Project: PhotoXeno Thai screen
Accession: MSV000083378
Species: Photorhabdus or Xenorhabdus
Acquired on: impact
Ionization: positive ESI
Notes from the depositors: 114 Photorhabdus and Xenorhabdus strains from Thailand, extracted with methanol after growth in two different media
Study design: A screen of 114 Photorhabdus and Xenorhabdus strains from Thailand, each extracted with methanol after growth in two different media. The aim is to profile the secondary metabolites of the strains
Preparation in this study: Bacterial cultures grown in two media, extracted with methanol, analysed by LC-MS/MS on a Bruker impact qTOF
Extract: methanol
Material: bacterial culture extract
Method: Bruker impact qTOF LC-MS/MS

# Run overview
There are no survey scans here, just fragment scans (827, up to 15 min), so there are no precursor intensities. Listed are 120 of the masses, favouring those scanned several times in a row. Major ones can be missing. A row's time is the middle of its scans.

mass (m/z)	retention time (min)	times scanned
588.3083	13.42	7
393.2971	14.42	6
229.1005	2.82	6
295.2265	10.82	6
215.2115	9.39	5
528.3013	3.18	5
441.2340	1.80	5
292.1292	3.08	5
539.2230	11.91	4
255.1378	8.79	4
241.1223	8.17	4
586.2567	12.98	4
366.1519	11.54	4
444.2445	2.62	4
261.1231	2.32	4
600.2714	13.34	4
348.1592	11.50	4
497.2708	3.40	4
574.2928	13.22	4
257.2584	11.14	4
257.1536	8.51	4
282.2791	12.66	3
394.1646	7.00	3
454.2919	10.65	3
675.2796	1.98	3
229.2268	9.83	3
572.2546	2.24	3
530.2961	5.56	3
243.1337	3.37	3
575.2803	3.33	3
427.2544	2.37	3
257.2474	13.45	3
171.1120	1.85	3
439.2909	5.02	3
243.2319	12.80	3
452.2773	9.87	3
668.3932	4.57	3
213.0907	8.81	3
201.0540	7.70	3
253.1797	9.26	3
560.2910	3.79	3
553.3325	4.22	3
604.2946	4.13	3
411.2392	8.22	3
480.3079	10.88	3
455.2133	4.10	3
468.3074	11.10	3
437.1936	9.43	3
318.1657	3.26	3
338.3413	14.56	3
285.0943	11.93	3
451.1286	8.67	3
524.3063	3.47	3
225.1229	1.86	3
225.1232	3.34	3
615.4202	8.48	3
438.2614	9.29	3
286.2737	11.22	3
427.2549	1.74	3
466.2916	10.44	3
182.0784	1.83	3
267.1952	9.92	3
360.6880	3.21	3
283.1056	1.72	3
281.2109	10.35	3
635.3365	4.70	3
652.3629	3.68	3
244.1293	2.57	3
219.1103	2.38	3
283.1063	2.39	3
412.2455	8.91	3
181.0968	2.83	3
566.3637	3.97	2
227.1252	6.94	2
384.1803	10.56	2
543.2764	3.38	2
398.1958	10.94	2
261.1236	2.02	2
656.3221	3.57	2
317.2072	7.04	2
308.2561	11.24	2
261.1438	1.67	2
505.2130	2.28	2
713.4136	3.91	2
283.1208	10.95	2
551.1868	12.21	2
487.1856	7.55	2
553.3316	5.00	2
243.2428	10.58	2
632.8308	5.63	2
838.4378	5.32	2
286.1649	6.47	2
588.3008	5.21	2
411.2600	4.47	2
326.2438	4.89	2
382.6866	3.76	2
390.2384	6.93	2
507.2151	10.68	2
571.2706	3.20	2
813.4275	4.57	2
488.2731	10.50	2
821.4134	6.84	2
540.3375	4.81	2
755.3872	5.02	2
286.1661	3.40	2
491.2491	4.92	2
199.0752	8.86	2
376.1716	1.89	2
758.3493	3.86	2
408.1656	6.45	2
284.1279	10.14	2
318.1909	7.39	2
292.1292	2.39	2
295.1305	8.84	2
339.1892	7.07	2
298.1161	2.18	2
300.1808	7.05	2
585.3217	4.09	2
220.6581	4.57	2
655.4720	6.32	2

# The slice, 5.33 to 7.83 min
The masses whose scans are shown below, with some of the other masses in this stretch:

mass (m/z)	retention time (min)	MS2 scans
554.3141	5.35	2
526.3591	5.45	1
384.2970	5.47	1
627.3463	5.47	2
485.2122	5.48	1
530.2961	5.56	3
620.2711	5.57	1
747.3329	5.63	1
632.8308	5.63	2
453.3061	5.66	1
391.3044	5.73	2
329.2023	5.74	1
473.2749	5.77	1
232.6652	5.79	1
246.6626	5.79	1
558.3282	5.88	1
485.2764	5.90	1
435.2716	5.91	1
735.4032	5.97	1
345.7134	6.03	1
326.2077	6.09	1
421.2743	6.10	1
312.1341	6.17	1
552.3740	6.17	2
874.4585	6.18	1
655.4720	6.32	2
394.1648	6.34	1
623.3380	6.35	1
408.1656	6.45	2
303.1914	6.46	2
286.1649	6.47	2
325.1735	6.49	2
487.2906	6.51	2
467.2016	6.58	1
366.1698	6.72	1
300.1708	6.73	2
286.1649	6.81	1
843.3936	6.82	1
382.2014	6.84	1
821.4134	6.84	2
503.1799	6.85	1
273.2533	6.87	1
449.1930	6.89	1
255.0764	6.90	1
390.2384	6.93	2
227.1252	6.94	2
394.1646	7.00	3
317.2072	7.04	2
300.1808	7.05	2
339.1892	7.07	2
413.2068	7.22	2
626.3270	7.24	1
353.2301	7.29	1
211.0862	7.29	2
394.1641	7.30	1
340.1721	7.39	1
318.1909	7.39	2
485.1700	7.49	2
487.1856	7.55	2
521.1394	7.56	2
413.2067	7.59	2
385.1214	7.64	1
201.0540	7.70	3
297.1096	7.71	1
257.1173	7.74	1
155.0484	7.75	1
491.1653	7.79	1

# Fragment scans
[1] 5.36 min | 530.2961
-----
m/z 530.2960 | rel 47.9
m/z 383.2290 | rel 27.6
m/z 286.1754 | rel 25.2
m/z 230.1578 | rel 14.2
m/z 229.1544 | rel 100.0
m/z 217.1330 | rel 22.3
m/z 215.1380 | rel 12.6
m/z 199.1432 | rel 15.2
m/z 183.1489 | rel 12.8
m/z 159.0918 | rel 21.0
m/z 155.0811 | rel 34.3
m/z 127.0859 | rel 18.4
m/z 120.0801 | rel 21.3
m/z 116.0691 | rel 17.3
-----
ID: C27H40N5O6+; most likely C27H39N5O6 as [M+H]+. No structure assigned. Confidence 0.96. Likely class: Polypeptides.
Annotated peaks:
116.0691 C5H10NO2+
127.0859 C6H11N2O+
155.0811 C7H11N2O2+
159.0918 C10H11N2+
183.1489 C10H19N2O+
199.1432 C10H19N2O2+
215.1380 C10H19N2O3+
217.1330 C13H17N2O+
229.1544 C11H21N2O3+
530.2960 precursor

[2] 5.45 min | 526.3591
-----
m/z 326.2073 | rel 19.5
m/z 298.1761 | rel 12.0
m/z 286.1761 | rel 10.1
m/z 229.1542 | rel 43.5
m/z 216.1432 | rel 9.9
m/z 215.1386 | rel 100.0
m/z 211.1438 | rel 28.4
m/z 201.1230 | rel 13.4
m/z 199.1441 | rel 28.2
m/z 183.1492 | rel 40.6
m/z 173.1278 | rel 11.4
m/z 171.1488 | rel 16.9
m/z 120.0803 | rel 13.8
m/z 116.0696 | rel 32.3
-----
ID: C26H48N5O6+; most likely C26H47N5O6 as [M+H]+. No structure assigned. Confidence 0.74.
Annotated peaks:
116.0696 C5H10NO2+
171.1488 C9H19N2O+
173.1278 C8H17N2O2+
183.1492 C10H19N2O+
199.1441 C10H19N2O2+
201.1230 C9H17N2O3+
211.1438 C11H19N2O2+
215.1386 C10H19N2O3+
229.1542 C11H21N2O3+
298.1761 C14H24N3O4+
326.2073 C16H28N3O4+

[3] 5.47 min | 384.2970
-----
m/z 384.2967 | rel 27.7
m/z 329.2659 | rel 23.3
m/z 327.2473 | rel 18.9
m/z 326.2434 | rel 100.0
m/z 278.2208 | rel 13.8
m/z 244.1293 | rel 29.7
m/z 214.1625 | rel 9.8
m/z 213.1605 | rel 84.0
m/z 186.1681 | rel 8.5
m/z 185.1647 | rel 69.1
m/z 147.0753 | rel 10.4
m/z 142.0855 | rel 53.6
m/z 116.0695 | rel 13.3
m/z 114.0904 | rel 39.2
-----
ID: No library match. Candidate ion formulas, none certain: C24H38N3O+ 0.15. Small ions: 116.0695 C5H10NO2+.

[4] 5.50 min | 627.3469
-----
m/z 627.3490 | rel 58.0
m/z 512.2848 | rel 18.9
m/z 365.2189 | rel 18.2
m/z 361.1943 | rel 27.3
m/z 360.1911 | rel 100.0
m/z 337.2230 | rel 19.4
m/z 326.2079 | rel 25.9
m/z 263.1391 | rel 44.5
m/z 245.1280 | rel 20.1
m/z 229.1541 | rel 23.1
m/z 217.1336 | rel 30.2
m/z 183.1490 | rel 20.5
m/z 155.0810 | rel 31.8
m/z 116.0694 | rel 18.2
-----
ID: C32H47N6O7+; most likely C32H46N6O7 as [M+H]+. No structure assigned. Confidence 1.00. Likely class: Polypeptides.
Annotated peaks:
116.0694 C5H10NO2+
155.0810 C7H11N2O2+
183.1490 C10H19N2O+
217.1336 C13H17N2O+
229.1541 C11H21N2O3+
245.1280 C14H17N2O2+
512.2848 C27H38N5O5+ (loss of C5H9NO2)
627.3490 precursor

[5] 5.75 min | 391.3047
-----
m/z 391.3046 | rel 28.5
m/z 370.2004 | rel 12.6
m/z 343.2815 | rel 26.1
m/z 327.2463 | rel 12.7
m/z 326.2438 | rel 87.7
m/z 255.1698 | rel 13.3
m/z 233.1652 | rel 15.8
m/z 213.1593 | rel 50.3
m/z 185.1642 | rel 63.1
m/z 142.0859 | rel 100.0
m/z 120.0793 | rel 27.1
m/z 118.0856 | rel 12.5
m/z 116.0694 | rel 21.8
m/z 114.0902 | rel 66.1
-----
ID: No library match. Candidate ion formulas, none certain: C22H39N4O2+ 0.14. Small ions: 118.0856 C5H12NO2+, 116.0694 C5H10NO2+.

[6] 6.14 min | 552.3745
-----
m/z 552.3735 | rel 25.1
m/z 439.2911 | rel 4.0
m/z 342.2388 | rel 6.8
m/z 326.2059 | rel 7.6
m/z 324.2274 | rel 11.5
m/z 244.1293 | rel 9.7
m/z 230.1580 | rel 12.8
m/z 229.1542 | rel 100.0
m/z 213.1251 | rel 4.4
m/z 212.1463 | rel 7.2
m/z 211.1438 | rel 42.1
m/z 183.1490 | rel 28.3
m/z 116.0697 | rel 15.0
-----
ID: C28H50N5O6+; most likely C28H49N5O6 as [M+H]+. No structure assigned. Confidence 0.86.
Structure candidates for C28H49N5O6 [M+H]+, most likely first:
CC(C)CC(N)C(=O)N1CCCC1C(=O)NC(CC(C)C)C(=O)N1CCCC1C(=O)NC(CC(C)C)C(=O)O (0.11)
CCC(C)C(N)C(=O)N1CCCC1C(=O)NC(C(=O)N1CCCC1C(=O)NC(C(=O)O)C(C)CC)C(C)CC (in silico) (0.04)
none of these (0.85)
Annotated peaks:
116.0697 C5H10NO2+
183.1490 C10H19N2O+
211.1438 C11H19N2O2+
213.1251 C15H17O+
229.1542 C11H21N2O3+
324.2274 C17H30N3O3+
326.2059 C16H28N3O4+
552.3735 precursor

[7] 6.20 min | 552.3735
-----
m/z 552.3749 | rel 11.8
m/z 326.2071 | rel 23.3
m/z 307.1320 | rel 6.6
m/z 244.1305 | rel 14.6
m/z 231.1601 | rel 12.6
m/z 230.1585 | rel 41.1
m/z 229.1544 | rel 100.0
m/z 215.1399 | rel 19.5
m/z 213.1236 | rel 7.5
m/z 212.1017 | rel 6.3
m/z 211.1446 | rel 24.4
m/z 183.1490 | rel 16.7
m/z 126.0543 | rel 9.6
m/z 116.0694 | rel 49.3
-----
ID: C28H50N5O6+; most likely C28H49N5O6 as [M+H]+. No structure assigned. Confidence 0.74.
Annotated peaks:
116.0694 C5H10NO2+
126.0543 C6H8NO2+
183.1490 C10H19N2O+
212.1017 C9H14N3O3+
229.1544 C11H21N2O3+
326.2071 C16H28N3O4+
552.3749 precursor

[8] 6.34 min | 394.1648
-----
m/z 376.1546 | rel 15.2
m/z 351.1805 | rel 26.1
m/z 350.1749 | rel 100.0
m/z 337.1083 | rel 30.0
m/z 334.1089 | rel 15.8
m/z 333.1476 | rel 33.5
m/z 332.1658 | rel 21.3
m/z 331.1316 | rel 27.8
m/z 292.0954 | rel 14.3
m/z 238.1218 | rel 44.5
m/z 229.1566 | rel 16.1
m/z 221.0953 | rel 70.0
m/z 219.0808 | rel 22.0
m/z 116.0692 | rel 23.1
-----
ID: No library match. Candidate ion formulas, none certain: C23H24NO5+ 0.64. Top candidate: [M+H]+ of C23H23NO5. Under C23H24NO5+: assigned ions: 376.1546 C23H22NO4+, 350.1749 C22H24NO3+, 334.1089 C20H16NO4+, 333.1476 C22H21O3+, 332.1658 C22H22NO2+, 331.1316 C22H19O3+, 292.0954 C18H14NO3+, 238.1218 C16H16NO+, 221.0953 C16H13O+, 219.0808 C16H11O+, 116.0692 C5H10NO2+. Precursor loses H2O to 376.1546, CO2 to 350.1749.

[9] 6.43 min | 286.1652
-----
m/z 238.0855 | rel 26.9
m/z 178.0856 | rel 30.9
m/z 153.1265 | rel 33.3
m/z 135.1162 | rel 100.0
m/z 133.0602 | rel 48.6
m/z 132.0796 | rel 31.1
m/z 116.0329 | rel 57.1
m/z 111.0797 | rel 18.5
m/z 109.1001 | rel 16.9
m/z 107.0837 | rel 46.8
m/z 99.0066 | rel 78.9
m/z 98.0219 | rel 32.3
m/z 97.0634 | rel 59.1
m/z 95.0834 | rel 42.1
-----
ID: Best ion formula, uncertain: C14H24NO5+. Another ion of the same compound would help confirm this. Confidence 0.60.
Annotated peaks:
95.0834 C7H11+ (loss of C7H13NO5)
97.0634 C6H9O+ (loss of C8H15NO4)
98.0219 C4H4NO2+ (loss of C10H20O3)
99.0066 C4H3O3+ (loss of C10H21NO2)
107.0837 C8H11+ (loss of C6H13NO5)
109.1001 C8H13+ (loss of C6H11NO5)
111.0797 C7H11O+ (loss of C7H13NO4)
116.0329 C4H6NO3+ (loss of C10H18O2)
132.0796 C9H10N+
135.1162 C10H15+ (loss of C4H9NO5)
153.1265 C10H17O+ (loss of C4H7NO4)

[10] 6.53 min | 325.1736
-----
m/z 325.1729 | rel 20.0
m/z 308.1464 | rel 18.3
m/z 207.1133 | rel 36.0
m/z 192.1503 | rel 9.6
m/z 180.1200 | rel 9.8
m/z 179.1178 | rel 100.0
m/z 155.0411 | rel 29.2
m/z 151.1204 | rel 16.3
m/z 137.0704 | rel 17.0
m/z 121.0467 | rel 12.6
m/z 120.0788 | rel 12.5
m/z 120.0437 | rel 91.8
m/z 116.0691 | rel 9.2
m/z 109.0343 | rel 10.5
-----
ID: C14H26N2NaO5+; most likely C14H26N2O5 as [M+Na]+. No structure assigned. Another ion of the same compound would help confirm this. Confidence 0.81.
Annotated peaks:
116.0691 C5H10NO2+
120.0437 C7H6NO+
137.0704 C7H9N2O+
155.0411 C4H8N2NaO3+ (loss of C10H18O2)
179.1178 C10H15N2O+
207.1133 C11H15N2O2+
308.1464 C14H23NNaO5+ (loss of NH3)
325.1729 precursor

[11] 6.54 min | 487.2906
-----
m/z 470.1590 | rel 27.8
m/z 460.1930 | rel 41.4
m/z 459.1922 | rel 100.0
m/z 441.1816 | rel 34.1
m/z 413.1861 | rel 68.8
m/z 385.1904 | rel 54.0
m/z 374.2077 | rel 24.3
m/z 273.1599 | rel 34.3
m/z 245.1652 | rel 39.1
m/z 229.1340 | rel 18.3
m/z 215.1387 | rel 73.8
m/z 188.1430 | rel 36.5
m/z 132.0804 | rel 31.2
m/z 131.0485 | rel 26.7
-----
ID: C26H39N4O5+; most likely C26H38N4O5 as [M+H]+. No structure assigned. A better scan would help confirm this. Confidence 0.71.
Annotated peaks:
131.0485 C9H7O+
132.0804 C9H10N+
188.1430 C13H18N+
215.1387 C10H19N2O3+
229.1340 C14H17N2O+
245.1652 C15H21N2O+
273.1599 C16H21N2O2+

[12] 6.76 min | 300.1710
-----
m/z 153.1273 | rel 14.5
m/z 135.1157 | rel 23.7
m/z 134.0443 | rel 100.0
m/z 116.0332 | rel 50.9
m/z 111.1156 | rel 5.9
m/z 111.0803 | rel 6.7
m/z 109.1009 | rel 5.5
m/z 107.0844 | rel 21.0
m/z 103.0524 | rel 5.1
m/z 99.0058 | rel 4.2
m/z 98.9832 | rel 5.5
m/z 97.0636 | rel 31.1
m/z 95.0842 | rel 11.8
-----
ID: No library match. No formula scored well. Small ions: 111.1156 C8H15+.

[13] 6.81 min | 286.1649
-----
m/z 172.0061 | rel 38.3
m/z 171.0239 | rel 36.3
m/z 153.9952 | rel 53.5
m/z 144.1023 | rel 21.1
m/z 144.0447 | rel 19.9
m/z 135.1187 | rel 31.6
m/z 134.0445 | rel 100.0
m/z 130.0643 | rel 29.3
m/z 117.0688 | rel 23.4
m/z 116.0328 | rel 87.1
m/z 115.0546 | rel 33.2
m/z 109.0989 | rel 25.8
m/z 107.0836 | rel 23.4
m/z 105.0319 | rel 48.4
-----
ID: C14H24NO5+; most likely C14H23NO5 as [M+H]+. No structure assigned. A better scan would help confirm this. Confidence 0.71.
Annotated peaks:
105.0319 C7H5O+
107.0836 C8H11+ (loss of C6H13NO5)
109.0989 C8H13+ (loss of C6H11NO5)
115.0546 C9H7+
116.0328 C4H6NO3+ (loss of C10H18O2)
117.0688 C9H9+
130.0643 C9H8N+
134.0445 C4H8NO4+ (loss of C10H16O)
144.0447 C9H6NO+
144.1023 C7H14NO2+ (loss of C7H10O3)

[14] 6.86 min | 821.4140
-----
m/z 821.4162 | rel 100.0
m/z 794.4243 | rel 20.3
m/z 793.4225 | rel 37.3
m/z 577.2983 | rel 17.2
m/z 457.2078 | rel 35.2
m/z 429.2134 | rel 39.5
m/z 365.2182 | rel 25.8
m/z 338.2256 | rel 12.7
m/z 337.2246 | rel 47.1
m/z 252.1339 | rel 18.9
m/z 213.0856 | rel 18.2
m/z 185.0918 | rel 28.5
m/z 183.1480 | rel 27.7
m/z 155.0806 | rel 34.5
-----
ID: C41H57N8O10+; most likely C41H56N8O10 as [M+H]+. No structure assigned. Confidence 0.80.
Annotated peaks:
155.0806 C7H11N2O2+
183.1480 C10H19N2O+
185.0918 C8H13N2O3+
793.4225 C40H57N8O9+ (loss of CO)
821.4162 precursor

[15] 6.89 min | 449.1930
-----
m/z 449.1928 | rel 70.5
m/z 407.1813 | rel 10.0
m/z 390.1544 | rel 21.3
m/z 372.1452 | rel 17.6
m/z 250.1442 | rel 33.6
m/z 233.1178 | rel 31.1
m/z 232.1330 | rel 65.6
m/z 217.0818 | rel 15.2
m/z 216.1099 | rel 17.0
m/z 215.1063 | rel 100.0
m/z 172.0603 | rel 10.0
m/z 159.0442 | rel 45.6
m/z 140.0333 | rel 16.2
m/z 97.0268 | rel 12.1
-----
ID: Tentatively CC(=O)NC1CC(=O)OC1C(O)C(=O)NC(CC(C)C)C1Cc2cccc(O)c2C(=O)O1 or a related isomer (C22H28N2O8, [M+H]+). Confidence 0.52.
Structure candidates for C22H28N2O8 [M+H]+, most likely first:
CC(=O)NC1CC(=O)OC1C(O)C(=O)NC(CC(C)C)C1Cc2cccc(O)c2C(=O)O1 (0.42)
none of these (0.58)
Annotated peaks:
97.0268 C5H5O2+
140.0333 C6H6NO3+
159.0442 C10H7O2+
172.0603 C7H10NO4+
215.1063 C14H15O2+
217.0818 C8H13N2O5+
232.1330 C14H18NO2+
233.1178 C14H17O3+
250.1442 C14H20NO3+ (loss of C8H9NO5)
372.1452 C20H22NO6+ (loss of C2H7NO2)
390.1544 C20H24NO7+ (loss of C2H5NO)
407.1813 C20H27N2O7+ (loss of C2H2O)
449.1928 precursor

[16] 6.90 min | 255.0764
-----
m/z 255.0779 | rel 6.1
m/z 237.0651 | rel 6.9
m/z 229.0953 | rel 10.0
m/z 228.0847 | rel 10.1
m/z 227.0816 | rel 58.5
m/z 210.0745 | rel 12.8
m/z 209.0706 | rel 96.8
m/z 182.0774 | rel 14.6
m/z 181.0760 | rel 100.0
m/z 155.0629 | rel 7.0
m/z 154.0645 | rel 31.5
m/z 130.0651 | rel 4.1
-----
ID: C14H11N2O3+; most likely C14H10N2O3 as [M+H]+. No structure assigned. Confidence 0.96.
Structure candidates for C14H10N2O3 [M+H]+, most likely first:
9H-Pyrido(3,4-b)indole-3-carboxylic acid, 1-acetyl-, CC(=O)c1nc(C(=O)O)cc2c1[nH]c1ccccc12 (0.15)
O=C(O)c1cc2c([nH]c3ccccc32)c(C=CO)n1 (in silico) (0.10)
none of these (0.75)
Annotated peaks:
130.0651 C9H8N+ (loss of C5H3NO3)
154.0645 C11H8N+ (loss of C3H3NO3)
181.0760 C12H9N2+ (loss of C2H2O3)
209.0706 C13H9N2O+ (loss of CH2O2)
227.0816 C13H11N2O2+ (loss of CO)
237.0651 C14H9N2O2+ (loss of H2O)
255.0779 precursor

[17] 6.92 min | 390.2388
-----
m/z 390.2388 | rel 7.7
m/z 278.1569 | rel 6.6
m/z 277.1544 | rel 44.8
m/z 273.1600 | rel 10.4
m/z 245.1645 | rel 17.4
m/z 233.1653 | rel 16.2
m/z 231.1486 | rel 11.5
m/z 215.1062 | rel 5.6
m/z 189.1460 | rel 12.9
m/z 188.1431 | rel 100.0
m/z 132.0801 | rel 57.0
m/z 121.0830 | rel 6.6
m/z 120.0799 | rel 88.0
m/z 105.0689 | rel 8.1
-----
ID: Best ion formula, uncertain: C21H32N3O4+. Confidence 0.78.
Annotated peaks:
105.0689 C8H9+
132.0801 C9H10N+
188.1431 C13H18N+
215.1062 C14H15O2+ (loss of C7H17N3O2)
231.1486 C14H19N2O+ (loss of C7H13NO3)
233.1653 C14H21N2O+ (loss of C7H11NO3)
245.1645 C15H21N2O+ (loss of C6H11NO3)
273.1600 C16H21N2O2+ (loss of C5H11NO2)
390.2388 precursor

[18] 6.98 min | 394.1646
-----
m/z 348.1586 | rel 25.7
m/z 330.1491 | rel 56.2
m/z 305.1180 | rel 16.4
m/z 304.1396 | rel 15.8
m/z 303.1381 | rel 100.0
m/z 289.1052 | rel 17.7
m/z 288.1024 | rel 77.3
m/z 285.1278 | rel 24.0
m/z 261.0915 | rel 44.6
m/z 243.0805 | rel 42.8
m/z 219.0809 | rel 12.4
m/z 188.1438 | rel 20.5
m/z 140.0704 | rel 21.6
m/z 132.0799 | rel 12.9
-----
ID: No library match. Candidate ion formulas, none certain: C23H24NO5+ 0.46; C20H28NO5S+ 0.40. Precursor loses CH2O2 to 348.1586, CH2O2 + H2O to 330.1491.

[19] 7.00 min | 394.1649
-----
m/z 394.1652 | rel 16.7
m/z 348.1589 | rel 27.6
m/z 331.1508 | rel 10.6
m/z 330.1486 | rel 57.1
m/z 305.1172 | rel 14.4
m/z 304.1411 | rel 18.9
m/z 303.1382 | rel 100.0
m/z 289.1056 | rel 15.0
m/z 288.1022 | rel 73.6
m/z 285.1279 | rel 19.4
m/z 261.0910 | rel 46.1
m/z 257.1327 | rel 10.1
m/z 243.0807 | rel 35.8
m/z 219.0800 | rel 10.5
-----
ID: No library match. Candidate ion formulas, none certain: C23H24NO5+ 0.48. Precursor loses CH2O2 to 348.1589, CH2O2 + H2O to 330.1486.

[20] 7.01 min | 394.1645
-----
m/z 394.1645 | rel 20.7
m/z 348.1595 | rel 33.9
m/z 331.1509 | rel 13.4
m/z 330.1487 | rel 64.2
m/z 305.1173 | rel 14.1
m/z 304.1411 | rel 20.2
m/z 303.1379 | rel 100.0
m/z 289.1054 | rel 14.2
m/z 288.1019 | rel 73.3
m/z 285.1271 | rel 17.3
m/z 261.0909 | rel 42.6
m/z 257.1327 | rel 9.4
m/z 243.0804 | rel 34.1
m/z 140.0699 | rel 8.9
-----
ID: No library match. Candidate ion formulas, none certain: C23H24NO5+ 0.70; C15H28N3O7S+ 0.13. Under C23H24NO5+: peaks explained: 348.1595 C22H22NO3+, 330.1487 C22H20NO2+, 305.1173 C20H17O3+, 303.1379 C21H19O2+, 288.1019 C19H14NO2+, 285.1271 C21H17O+, 261.0909 C18H13O2+, 257.1327 C20H17+, 243.0804 C18H11O+, 140.0699 C7H10NO2+. Precursor loses CH2O2 to 348.1595, CH2O2 + H2O to 330.1487.

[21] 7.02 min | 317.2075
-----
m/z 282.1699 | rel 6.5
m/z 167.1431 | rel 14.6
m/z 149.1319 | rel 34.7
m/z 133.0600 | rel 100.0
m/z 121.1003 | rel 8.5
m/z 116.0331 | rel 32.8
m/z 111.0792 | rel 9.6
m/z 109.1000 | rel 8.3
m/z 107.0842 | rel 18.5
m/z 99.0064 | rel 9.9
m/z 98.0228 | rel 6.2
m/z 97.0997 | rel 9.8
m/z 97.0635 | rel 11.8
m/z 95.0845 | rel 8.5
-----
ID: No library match. No formula scored well. Small ions: 116.0331 C4H6NO3+, 97.0997 C7H13+.

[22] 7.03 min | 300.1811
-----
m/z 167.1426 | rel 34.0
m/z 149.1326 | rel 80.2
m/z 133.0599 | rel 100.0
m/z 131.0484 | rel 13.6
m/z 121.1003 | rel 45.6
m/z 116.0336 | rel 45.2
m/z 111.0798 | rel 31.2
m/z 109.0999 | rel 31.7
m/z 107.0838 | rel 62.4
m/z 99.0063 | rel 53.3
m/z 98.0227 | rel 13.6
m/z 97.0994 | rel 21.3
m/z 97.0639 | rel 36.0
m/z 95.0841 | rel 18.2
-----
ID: Best ion formula, uncertain: C15H26NO5+. A better scan would help confirm this. Confidence 0.73.
Annotated peaks:
95.0841 C7H11+
97.0639 C6H9O+
97.0994 C7H13+
98.0227 C4H4NO2+
99.0063 C4H3O3+
107.0838 C8H11+ (loss of C7H15NO5)
109.0999 C8H13+ (loss of C7H13NO5)
111.0798 C7H11O+ (loss of C8H15NO4)
116.0336 C4H6NO3+ (loss of C11H20O2)
121.1003 C9H13+ (loss of C6H13NO5)
131.0484 C9H7O+
149.1326 C11H17+ (loss of C4H9NO5)
167.1426 C11H19O+ (loss of C4H7NO4)

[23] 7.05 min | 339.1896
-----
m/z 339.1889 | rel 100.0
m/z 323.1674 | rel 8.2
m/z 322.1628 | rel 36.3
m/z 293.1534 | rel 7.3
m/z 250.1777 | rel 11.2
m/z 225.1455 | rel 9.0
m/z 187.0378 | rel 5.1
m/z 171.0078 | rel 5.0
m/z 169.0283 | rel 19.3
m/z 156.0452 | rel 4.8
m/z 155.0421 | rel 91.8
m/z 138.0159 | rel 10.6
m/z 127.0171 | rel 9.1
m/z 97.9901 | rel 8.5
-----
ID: C15H28N2NaO5+; most likely C15H28N2O5 as [M+Na]+. No structure assigned. A better scan would help confirm this. Confidence 0.82.
Structure candidates for C15H28N2O5 [M+Na]+, most likely first:
3-hydroxyundecanoyl asparagine, CCCCCCCCC(O)CC(=O)NC(CC(N)=O)C(=O)O (in silico) (0.10)
none of these (0.90)
Annotated peaks:
155.0421 C4H8N2NaO3+ (loss of C11H20O2)
322.1628 C15H25NNaO5+ (loss of NH3)
339.1889 precursor

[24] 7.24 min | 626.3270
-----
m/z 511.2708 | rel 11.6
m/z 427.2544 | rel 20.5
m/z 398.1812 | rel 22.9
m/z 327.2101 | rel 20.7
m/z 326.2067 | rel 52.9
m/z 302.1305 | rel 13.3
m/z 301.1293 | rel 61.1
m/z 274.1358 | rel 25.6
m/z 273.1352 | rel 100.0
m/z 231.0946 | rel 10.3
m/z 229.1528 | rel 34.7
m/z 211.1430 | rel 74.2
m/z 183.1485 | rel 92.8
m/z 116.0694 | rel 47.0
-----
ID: C31H44N7O7+; most likely C31H43N7O7 as [M+H]+. No structure assigned. Confidence 0.91.
Annotated peaks:
116.0694 C5H10NO2+
183.1485 C10H19N2O+
211.1430 C11H19N2O2+
229.1528 C11H21N2O3+
398.1812 C20H24N5O4+

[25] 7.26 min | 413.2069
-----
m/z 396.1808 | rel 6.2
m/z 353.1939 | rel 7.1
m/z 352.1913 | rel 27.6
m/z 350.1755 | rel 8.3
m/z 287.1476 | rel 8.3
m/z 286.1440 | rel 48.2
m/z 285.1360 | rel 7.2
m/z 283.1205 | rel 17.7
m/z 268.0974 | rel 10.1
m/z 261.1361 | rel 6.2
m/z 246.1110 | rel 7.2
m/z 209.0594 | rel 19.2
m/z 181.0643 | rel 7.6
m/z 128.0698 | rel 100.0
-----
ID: Best ion formula, uncertain: C23H29N2O5+. Confidence 0.81.
Annotated peaks:
128.0698 C6H10NO2+
181.0643 C13H9O+
209.0594 C14H9O2+
246.1110 C14H16NO3+ (loss of C9H13NO2)
261.1361 C18H17N2+ (loss of C5H12O5)
268.0974 C16H14NO3+ (loss of C7H15NO2)
283.1205 C20H15N2+
285.1360 C20H17N2+
286.1440 C17H20NO3+ (loss of C6H9NO2)
350.1755 C22H24NO3+ (loss of CH5NO2)
352.1913 C22H26NO3+ (loss of CH3NO2)
396.1808 C23H26NO5+ (loss of NH3)

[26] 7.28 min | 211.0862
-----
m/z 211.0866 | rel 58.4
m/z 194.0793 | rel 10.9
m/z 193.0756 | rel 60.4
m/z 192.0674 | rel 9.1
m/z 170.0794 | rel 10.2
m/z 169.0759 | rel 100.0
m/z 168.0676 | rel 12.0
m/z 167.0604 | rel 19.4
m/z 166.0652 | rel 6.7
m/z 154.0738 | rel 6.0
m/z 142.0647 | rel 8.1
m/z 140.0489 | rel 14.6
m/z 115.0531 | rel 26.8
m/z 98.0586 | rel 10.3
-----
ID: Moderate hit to 1-acetyl beta carboline, CC(=O)c1nccc2c1[nH]c1ccccc12; C13H10N2O as [M+H]+. The formula is firmer than the structure. Belongs to Alkaloids and derivatives / Harmala alkaloids.
Annotated peaks:
166.0652 C12H8N+ (loss of CH3NO)
167.0604 C11H7N2+ (loss of C2H4O)
169.0759 C11H9N2+ (loss of C2H2O)
193.0756 C13H9N2+ (loss of H2O)
211.0866 precursor

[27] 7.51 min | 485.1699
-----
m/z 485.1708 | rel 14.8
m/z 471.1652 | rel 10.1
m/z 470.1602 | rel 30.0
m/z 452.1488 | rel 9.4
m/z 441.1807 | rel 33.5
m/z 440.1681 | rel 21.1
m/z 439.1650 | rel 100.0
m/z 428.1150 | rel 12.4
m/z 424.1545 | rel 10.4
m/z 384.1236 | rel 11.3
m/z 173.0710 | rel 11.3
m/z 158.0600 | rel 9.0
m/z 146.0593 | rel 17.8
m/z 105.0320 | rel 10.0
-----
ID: C28H25N2O6+; most likely C28H24N2O6 as [M+H]+. No structure assigned. Confidence 0.75.
Annotated peaks:
105.0320 C7H5O+
146.0593 C9H8NO+
158.0600 C10H8NO+
173.0710 C10H9N2O+
424.1545 C27H22NO4+ (loss of CH3NO2)
439.1650 C27H23N2O4+ (loss of CH2O2)
441.1807 C27H25N2O4+ (loss of CO2)
485.1708 precursor

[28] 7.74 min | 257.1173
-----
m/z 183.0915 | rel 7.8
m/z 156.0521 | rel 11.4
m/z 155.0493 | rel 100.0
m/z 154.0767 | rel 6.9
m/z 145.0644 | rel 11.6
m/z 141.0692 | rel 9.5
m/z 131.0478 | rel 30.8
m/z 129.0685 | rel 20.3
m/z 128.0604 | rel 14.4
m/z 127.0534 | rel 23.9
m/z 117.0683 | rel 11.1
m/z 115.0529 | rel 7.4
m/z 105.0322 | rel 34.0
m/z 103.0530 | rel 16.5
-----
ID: Best ion formula, uncertain: C16H17O3+. Confidence 0.61.
Annotated peaks:
103.0530 C8H7+ (loss of C8H10O3)
105.0322 C7H5O+ (loss of C9H12O2)
115.0529 C9H7+ (loss of C7H10O3)
117.0683 C9H9+ (loss of C7H8O3)
127.0534 C10H7+ (loss of C6H10O3)
129.0685 C10H9+ (loss of C6H8O3)
131.0478 C9H7O+ (loss of C7H10O2)
141.0692 C11H9+ (loss of C5H8O3)
145.0644 C10H9O+ (loss of C6H8O2)
155.0493 C11H7O+ (loss of C5H10O2)

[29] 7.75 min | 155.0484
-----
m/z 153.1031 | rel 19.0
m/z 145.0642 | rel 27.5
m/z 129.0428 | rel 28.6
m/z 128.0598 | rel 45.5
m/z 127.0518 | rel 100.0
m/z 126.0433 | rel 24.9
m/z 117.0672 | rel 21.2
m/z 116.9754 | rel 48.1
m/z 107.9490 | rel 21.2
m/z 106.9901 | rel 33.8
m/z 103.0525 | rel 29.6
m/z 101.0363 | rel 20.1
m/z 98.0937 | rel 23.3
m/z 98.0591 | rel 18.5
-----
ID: Best ion formula, uncertain: C11H7O+. Some main peaks are unassigned, so the spectrum may be mixed.

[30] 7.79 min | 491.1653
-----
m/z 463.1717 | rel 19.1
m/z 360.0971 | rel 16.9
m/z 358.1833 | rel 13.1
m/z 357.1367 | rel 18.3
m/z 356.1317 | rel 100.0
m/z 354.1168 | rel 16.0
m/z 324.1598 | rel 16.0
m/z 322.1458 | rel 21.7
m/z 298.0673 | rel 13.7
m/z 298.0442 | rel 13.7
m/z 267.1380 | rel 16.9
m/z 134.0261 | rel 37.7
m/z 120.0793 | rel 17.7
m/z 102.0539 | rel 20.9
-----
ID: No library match. No formula scored well. Precursor loses CO to 463.1717. Small ions: 102.0539 C4H8NO2+.

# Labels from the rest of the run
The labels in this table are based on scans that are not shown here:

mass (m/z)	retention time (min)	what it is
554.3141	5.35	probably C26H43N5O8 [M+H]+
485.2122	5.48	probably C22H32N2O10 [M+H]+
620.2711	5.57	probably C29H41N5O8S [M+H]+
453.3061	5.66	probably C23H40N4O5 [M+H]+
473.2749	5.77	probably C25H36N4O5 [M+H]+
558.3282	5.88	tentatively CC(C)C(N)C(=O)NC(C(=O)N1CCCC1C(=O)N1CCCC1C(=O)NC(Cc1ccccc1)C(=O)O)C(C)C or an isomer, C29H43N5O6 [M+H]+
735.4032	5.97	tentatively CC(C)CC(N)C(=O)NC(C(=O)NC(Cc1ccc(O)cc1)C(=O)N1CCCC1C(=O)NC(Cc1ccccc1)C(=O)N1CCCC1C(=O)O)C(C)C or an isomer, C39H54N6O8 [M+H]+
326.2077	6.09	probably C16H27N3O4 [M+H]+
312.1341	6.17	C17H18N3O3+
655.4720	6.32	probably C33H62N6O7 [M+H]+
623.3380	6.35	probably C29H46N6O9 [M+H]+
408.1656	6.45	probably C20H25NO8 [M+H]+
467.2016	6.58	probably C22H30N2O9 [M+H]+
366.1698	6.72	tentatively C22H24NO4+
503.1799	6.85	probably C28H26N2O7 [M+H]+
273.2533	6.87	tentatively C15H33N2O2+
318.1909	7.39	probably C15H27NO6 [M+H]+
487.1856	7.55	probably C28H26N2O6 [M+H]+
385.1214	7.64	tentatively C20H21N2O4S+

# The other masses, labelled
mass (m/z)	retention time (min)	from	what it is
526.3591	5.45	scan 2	probably C26H47N5O6 [M+H]+
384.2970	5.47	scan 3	unassigned
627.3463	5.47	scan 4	probably C32H46N6O7 [M+H]+
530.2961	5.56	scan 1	probably C27H39N5O6 [M+H]+
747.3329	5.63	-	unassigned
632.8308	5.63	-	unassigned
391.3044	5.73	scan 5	unassigned
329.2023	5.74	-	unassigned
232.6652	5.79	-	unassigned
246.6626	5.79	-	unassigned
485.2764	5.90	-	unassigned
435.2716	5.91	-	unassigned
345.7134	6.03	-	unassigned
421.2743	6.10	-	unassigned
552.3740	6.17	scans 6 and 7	probably C28H49N5O6 [M+H]+
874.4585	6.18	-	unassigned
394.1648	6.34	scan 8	unassigned
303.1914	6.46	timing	probably [M+H]+ of the molecule that gives 325.1735 (C14H26N2O5)
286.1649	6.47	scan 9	tentatively C14H24NO5+
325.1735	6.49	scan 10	probably C14H26N2O5 [M+Na]+
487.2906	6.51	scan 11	probably C26H38N4O5 [M+H]+
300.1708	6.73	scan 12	unassigned
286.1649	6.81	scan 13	probably C14H23NO5 [M+H]+
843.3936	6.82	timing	probably [M+Na]+ of the molecule that gives 821.4134 (C41H56N8O10)
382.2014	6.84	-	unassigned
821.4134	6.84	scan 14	probably C41H56N8O10 [M+H]+
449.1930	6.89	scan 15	tentatively CC(=O)NC1CC(=O)OC1C(O)C(=O)NC(CC(C)C)C1Cc2cccc(O)c2C(=O)O1 or an isomer, C22H28N2O8 [M+H]+
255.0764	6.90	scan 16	probably C14H10N2O3 [M+H]+
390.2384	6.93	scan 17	tentatively C21H32N3O4+
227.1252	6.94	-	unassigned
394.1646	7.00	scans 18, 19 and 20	unassigned
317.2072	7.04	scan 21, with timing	probably [M+H]+ of the molecule that gives 339.1892 (C15H28N2O5)
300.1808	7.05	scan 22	tentatively C15H26NO5+
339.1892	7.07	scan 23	probably C15H28N2O5 [M+Na]+
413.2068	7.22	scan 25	tentatively C23H29N2O5+
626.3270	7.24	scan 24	probably C31H43N7O7 [M+H]+
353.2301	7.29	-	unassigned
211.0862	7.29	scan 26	tentatively 1-acetyl beta carboline or an isomer, C13H10N2O [M+H]+
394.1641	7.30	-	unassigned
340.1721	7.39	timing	probably [M+Na]+ of the molecule that gives 318.1909 (C15H27NO6)
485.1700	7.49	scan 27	probably C28H24N2O6 [M+H]+
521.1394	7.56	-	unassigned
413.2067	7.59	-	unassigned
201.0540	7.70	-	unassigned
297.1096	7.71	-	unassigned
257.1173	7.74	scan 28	tentatively C16H17O3+
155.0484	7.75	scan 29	tentatively C11H7O+ (the spectrum may be mixed)
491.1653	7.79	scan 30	unassigned

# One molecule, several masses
- At 6.49 min, 2 masses probably come from one molecule, C14H26N2O5: 325.1735 [M+Na]+ and 303.1914 [M+H]+.
- At 6.84 min, 2 masses probably come from one molecule, C41H56N8O10: 821.4134 [M+H]+ and 843.3936 [M+Na]+.
- At 7.07 min, 2 masses probably come from one molecule, C15H28N2O5: 339.1892 [M+Na]+ and 317.2072 [M+H]+.
- At 7.39 min, 2 masses probably come from one molecule, C15H27NO6: 318.1909 [M+H]+ and 340.1721 [M+Na]+.